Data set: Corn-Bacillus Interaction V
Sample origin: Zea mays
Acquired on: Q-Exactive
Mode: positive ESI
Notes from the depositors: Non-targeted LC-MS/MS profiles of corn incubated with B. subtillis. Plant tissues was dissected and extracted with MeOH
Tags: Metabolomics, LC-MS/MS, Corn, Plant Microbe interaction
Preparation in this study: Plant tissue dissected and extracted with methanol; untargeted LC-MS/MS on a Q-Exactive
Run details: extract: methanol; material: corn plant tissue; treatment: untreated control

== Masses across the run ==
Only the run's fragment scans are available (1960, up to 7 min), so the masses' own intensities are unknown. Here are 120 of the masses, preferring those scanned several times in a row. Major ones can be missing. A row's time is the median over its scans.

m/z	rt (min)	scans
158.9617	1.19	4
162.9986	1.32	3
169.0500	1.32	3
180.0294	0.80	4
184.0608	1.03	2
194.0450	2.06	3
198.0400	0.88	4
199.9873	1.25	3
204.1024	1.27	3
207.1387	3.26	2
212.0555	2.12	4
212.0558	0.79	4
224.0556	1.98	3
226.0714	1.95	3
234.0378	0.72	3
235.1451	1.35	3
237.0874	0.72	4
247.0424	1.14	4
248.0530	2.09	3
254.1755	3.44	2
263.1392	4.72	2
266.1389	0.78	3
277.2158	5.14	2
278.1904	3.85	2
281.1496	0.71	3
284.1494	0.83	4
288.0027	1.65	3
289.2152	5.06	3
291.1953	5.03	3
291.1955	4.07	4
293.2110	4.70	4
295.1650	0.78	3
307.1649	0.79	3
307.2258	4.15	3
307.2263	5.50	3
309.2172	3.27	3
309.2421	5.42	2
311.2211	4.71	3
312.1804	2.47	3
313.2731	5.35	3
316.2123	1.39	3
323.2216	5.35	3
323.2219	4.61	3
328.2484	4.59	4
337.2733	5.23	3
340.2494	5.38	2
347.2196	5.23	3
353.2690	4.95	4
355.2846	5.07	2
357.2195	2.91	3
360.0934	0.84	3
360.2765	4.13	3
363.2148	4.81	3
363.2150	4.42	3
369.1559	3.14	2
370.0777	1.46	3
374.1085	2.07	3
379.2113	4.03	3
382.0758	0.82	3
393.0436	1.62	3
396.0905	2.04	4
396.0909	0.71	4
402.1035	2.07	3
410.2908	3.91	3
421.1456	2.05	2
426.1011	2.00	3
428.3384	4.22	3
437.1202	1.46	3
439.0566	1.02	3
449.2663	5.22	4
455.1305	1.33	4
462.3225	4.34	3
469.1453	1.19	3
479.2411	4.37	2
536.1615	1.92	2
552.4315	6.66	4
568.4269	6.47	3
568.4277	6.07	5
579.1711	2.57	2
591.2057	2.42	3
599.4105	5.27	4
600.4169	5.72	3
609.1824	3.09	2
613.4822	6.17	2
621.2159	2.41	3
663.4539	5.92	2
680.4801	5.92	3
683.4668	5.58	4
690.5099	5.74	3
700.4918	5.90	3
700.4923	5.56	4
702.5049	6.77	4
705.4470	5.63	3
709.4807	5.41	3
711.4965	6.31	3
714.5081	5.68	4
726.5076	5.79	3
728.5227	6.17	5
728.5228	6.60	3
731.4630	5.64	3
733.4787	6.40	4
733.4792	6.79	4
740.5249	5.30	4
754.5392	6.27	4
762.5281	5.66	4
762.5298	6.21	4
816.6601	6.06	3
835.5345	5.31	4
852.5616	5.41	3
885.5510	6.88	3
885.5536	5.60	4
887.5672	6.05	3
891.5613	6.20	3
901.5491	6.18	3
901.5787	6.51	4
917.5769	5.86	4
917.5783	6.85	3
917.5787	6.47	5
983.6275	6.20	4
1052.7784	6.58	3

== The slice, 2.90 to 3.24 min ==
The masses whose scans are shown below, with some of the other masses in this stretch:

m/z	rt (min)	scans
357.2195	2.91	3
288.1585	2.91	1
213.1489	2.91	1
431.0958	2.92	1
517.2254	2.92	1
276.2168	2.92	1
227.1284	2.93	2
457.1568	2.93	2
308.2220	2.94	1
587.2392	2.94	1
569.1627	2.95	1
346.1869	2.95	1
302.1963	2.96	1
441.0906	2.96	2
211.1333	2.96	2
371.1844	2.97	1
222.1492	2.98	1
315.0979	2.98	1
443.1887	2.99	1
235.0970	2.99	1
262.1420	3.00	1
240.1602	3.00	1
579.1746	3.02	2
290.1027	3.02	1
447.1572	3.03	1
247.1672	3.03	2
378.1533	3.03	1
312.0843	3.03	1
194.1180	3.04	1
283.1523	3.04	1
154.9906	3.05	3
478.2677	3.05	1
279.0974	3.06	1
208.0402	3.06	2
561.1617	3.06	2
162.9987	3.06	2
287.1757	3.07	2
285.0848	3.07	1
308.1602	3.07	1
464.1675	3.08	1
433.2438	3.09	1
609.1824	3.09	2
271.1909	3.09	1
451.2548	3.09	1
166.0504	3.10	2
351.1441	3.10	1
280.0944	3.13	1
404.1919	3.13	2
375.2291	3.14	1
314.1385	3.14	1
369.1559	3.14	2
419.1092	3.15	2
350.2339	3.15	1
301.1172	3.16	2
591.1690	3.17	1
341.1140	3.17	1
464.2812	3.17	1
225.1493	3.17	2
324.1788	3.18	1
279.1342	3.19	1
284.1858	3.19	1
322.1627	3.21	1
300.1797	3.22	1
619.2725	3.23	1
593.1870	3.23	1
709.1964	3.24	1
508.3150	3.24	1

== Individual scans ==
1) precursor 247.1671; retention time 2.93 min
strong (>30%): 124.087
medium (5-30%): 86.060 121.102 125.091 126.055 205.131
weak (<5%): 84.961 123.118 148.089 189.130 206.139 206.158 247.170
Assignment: Best ion formula, uncertain: C12H19N6+. A better scan would help confirm this.
Peak assignments: 124.087 C6H10N3+

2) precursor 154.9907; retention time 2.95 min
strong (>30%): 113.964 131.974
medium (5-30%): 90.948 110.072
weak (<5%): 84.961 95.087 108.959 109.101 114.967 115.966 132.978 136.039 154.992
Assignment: Likely inorganic or metal-containing ion.

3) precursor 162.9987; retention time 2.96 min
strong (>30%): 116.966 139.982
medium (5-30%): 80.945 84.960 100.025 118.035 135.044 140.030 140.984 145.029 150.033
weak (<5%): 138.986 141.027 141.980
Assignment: Likely inorganic or metal-containing ion.

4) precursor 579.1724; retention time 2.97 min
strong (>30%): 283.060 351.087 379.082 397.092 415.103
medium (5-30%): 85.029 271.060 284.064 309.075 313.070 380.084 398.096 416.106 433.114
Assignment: Likely isovitexin 2''-O-rhamnoside, CC1OC(OC2C(c3c(O)cc4oc(-c5ccc(O)cc5)cc(=O)c4c3O)OC(CO)C(O)C2O)C(O)C(O)C1O or a close isomer (C27H30O14, [M+H]+).
Peak assignments: 433.114 C21H21O10+ | 415.103 C21H19O9+ | 397.092 C21H17O8+ | 351.087 C20H15O6+ | 313.070 C17H13O6+ | 309.075 C18H13O5+ | 283.060 C16H11O5+ | 271.060 C15H11O5+ | 85.029 C4H5O2+

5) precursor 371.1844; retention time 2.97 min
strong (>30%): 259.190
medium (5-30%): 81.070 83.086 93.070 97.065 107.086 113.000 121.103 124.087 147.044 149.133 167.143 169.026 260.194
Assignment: By mass alone: 167.143 C11H19O+, 149.133 C11H17+, 107.086 C8H11+, 97.065 C6H9O+, 93.070 C7H9+, 83.086 C6H11+, 81.070 C6H9+. No confident formula. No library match.

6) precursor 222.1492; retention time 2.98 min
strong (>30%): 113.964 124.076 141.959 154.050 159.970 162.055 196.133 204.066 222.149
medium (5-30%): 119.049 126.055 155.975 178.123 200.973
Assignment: The ion is C13H20NO2+. Another ion of the same compound would help confirm this.

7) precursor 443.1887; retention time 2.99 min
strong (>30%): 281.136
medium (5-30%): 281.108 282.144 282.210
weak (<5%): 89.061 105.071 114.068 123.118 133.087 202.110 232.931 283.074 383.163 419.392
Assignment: Ion C19H32NaO10+, likely [M+Na]+ of C19H32O10; structure open.
Peak assignments: 281.136 C13H22NaO5+ | 89.061 C4H9O2+

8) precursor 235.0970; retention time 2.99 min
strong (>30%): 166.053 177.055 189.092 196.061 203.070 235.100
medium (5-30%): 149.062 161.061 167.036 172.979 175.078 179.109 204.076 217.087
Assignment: Mass differences fit H2O to 217.087, CH4O to 203.070, CH2O2 to 189.092. No confident formula. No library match.

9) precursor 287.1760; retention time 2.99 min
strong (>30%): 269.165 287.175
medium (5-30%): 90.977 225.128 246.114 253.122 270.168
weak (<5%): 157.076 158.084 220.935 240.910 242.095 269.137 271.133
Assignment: Ion C17H23N2O2+, likely [M+H]+ of C17H22N2O2; structure open.
Peak assignments: 287.175 C17H23N2O2+ (precursor) | 269.165 C17H21N2O+ loss of H2O | 225.128 C16H17O+ loss of CH6N2O | 158.084 C10H10N2+• | 157.076 C10H9N2+

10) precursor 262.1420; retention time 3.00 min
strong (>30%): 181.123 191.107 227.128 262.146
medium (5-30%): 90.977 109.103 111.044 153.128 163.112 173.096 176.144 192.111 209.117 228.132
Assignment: By mass alone: 163.112 C11H15O+, 153.128 C10H17O+, 111.044 C6H7O2+. No confident formula. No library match.

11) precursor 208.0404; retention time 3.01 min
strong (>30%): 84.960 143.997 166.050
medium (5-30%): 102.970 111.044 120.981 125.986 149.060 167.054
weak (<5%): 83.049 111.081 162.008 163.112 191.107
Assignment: Probably not a sample metabolite as such: calcium adduct ion, CaC7H10N3O2+. A better scan would help confirm this.

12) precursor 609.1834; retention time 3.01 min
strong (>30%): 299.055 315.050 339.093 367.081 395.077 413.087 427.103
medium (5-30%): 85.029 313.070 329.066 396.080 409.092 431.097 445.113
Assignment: The ion is C28H33O15+. Likely class: Flavonoids.
Peak assignments: 445.113 C22H21O10+ | 431.097 C21H19O10+ | 427.103 C22H19O9+ | 413.087 C21H17O9+ | 367.081 C20H15O7+ | 339.093 C12H19O11+ | 329.066 C17H13O7+ | 315.050 C16H11O7+ | 313.070 C17H13O6+ | 299.055 C16H11O6+ | 85.029 C4H5O2+

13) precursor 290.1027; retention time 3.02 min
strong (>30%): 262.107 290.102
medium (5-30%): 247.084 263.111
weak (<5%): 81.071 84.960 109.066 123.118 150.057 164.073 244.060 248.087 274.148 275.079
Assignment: Best ion formula, uncertain: C15H16NO5+. A better scan would help confirm this.
Peak assignments: 290.102 C15H16NO5+ (precursor) | 262.107 C14H16NO4+ loss of CO | 247.084 C13H13NO4+• | 244.060 C13H10NO4+ loss of C2H6O | 81.071 C6H9+

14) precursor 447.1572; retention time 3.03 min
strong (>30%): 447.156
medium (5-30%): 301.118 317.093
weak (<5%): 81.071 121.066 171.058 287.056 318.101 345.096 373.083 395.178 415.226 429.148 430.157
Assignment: Ion C20H28N2NaO6S+, likely [M+Na]+ of C20H28N2O6S; structure open. A better scan would help confirm this.
Peak assignments: 447.156 C20H28N2NaO6S+ (precursor) | 429.148 C20H26N2NaO5S+ loss of H2O | 373.083 C16H18N2NaO5S+ loss of C4H10O | 318.101 C13H20NO6S+ | 317.093 C14H18N2NaO3S+ | 287.056 C10H16NaO6S+ | 171.058 C7H11N2OS+

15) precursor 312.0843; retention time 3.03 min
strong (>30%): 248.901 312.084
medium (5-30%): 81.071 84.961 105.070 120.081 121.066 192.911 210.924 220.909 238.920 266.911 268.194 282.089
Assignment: Best ion formula, uncertain: C15H15NNaO5+. Another ion of the same compound would help confirm this.

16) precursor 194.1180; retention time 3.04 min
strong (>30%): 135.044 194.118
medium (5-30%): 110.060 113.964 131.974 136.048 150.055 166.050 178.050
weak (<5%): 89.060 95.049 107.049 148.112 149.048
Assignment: Ion C11H16NO2+, likely [M+H]+ of C11H15NO2; structure open.
Peak assignments: 194.118 C11H16NO2+ (precursor) | 150.055 C8H8NO2+ loss of C3H8 | 135.044 C8H7O2+ loss of C3H9N | 110.060 C6H8NO+ loss of C5H8O | 107.049 C7H7O+ loss of C4H9NO | 95.049 C6H7O+ loss of C5H9NO

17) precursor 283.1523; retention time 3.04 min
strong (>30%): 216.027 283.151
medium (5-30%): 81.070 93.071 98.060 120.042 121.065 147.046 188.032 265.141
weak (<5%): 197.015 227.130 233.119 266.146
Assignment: Best ion formula, uncertain: C13H24NaO5+.

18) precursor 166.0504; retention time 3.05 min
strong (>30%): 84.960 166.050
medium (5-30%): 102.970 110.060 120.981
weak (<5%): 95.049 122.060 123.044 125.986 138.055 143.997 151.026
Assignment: Probably not a sample metabolite as such: calcium adduct ion, CaC2H12N3O3+.

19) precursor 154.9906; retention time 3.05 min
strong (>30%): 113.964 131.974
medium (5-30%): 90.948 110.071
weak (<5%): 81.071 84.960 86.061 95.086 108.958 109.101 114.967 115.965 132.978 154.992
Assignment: Likely inorganic or metal-containing ion.

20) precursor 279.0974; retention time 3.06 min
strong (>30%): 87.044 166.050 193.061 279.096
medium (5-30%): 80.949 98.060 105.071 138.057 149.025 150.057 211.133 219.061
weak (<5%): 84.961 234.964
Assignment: Tentative formulas, best first: C13H15N2O5+ 0.54. The first would be C13H14N2O5 as [M+H]+. Assuming C13H15N2O5+: fragment formulas: 193.061 C9H9N2O3+, 166.050 C8H8NO3+, 105.071 C8H9+, 98.060 C5H8NO+, 87.044 C4H7O2+. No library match.

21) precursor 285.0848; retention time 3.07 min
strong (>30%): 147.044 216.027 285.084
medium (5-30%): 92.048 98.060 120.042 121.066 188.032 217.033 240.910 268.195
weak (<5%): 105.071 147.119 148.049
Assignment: By mass alone: 98.060 C5H8NO+. No confident formula. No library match.

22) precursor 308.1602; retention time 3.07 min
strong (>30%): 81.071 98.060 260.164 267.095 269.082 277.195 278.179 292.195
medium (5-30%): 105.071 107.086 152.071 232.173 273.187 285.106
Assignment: By mass alone: 152.071 C8H10NO2+, 107.086 C8H11+, 98.060 C5H8NO+, 81.071 C6H9+. No confident formula. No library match.

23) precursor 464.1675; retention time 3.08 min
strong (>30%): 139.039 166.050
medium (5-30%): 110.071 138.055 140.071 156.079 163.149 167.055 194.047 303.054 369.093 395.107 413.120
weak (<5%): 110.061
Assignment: By mass alone: 138.055 C7H8NO2+, 110.071 C5H8N3+. Commonly read as 110.071 (histidine immonium), though other structures fit. Tentative formulas, best first: C21H26N3O9+ 0.39. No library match.

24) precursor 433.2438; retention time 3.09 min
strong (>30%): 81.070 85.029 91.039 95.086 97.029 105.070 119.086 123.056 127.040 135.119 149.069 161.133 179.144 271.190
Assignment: The ion is C21H37O9+. Another ion of the same compound would help confirm this.
Peak assignments: 271.190 C15H27O4+ | 179.144 C12H19O+ | 161.133 C12H17+ | 119.086 C9H11+ | 105.070 C8H9+ | 97.029 C5H5O2+ | 95.086 C7H11+ | 91.039 C3H7O3+ | 85.029 C4H5O2+ | 81.070 C6H9+

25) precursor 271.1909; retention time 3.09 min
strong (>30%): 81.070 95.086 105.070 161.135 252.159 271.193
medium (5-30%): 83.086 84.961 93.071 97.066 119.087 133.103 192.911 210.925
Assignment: By mass alone: 95.086 C7H11+, 83.086 C6H11+, 81.070 C6H9+. No confident formula. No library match.

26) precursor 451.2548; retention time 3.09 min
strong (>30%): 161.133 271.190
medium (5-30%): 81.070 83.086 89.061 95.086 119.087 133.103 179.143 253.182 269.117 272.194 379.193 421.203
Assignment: Ion C21H39O10+, likely [M+H]+ of C21H38O10; structure open.
Peak assignments: 271.190 C15H27O4+ | 179.143 C12H19O+ | 161.133 C12H17+ | 95.086 C7H11+ | 89.061 C4H9O2+ | 83.086 C6H11+ | 81.070 C6H9+

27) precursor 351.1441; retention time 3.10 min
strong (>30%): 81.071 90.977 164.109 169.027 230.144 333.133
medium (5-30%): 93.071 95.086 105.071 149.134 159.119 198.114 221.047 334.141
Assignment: Ion C18H23O7+, likely [M+H]+ of C18H22O7; structure open.

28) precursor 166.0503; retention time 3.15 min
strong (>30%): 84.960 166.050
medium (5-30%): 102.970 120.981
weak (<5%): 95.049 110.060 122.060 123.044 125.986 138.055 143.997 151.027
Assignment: Probably not a sample metabolite as such: calcium adduct ion, CaC2H12N3O3+.

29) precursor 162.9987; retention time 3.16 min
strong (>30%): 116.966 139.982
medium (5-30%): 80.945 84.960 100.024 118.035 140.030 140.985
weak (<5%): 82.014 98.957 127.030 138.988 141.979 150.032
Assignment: Likely inorganic or metal-containing ion.

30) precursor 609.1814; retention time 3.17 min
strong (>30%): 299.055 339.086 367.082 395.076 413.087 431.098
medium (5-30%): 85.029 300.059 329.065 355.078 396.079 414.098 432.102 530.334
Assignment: Ion C28H33O15+, likely [M+H]+ of C28H32O15; structure open. A better scan would help confirm this.
Peak assignments: 431.098 C21H19O10+ | 413.087 C21H17O9+ | 367.082 C20H15O7+ | 339.086 C19H15O6+ | 329.065 C17H13O7+ | 299.055 C16H11O6+ | 85.029 C4H5O2+

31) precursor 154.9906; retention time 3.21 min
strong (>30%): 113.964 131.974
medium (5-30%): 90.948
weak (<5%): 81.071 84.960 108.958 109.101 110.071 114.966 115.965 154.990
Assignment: Likely inorganic or metal-containing ion.

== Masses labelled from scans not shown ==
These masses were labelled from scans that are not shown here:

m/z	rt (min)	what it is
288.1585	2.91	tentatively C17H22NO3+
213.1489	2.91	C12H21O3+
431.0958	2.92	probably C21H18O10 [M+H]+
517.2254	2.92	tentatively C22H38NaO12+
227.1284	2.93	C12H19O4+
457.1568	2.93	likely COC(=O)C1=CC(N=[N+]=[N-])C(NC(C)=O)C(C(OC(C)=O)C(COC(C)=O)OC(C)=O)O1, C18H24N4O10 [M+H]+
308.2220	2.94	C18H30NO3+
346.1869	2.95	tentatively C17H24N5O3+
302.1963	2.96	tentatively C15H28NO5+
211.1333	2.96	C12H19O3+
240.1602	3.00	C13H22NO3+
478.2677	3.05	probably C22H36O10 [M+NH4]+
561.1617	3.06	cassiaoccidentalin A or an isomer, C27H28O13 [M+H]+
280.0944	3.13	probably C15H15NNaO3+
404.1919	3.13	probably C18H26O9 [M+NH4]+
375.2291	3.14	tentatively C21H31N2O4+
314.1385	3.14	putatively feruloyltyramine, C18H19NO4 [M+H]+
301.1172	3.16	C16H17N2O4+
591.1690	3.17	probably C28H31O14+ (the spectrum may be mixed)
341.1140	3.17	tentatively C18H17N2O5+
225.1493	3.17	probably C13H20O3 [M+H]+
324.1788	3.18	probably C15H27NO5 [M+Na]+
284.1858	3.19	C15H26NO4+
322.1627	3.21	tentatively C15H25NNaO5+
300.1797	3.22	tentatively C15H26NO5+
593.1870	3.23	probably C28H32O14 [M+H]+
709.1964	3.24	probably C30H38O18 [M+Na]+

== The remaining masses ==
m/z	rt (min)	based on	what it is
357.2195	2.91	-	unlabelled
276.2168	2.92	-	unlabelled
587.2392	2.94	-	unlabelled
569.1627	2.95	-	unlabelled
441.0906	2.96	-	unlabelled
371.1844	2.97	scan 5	unlabelled
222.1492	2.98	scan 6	probably C13H20NO2+
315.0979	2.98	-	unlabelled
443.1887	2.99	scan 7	probably C19H32O10 [M+Na]+
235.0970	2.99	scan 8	unlabelled
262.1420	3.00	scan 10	unlabelled
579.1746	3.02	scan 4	likely isovitexin 2''-O-rhamnoside or an isomer, C27H30O14 [M+H]+
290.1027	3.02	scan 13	tentatively C15H16NO5+
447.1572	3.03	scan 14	probably C20H28N2O6S [M+Na]+
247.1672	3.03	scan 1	tentatively C12H19N6+
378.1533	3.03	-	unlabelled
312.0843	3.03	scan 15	tentatively C15H15NNaO5+
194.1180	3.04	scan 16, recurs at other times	probably C11H15NO2 [M+H]+ (perhaps background, or a peak's tail)
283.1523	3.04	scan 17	tentatively C13H24NaO5+
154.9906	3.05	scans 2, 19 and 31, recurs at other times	probably an inorganic or metal-containing ion (perhaps background, or a peak's tail)
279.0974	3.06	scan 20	unlabelled
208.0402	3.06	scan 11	probably a calcium adduct ion
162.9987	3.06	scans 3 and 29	probably an inorganic or metal-containing ion
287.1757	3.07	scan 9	probably C17H22N2O2 [M+H]+
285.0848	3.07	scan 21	unlabelled
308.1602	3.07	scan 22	unlabelled
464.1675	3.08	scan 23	unlabelled
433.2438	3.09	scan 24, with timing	probably [M+H-H2O]+ of the molecule that gives 451.2548 (C21H38O10)
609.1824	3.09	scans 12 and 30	probably C28H32O15 [M+H]+
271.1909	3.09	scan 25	unlabelled
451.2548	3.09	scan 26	probably C21H38O10 [M+H]+
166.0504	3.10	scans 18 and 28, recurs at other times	probably a calcium adduct ion (perhaps background, or a peak's tail)
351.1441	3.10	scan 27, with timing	probably [M+H-2H2O]+ of the molecule that gives 404.1919 (C18H26O9)
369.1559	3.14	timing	probably [M+H-H2O]+ of the molecule that gives 404.1919 (C18H26O9)
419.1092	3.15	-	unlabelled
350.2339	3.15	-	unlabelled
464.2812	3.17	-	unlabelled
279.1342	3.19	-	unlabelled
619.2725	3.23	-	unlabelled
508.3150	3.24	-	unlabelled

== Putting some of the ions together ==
- At 3.09 min, 2 masses probably come from one molecule, C21H38O10: 451.2548 [M+H]+ and 433.2438 [M+H-H2O]+.
- At 3.13 min, 3 masses probably come from one molecule, C18H26O9: 404.1919 [M+NH4]+, 369.1559 [M+H-H2O]+ and 351.1441 [M+H-2H2O]+.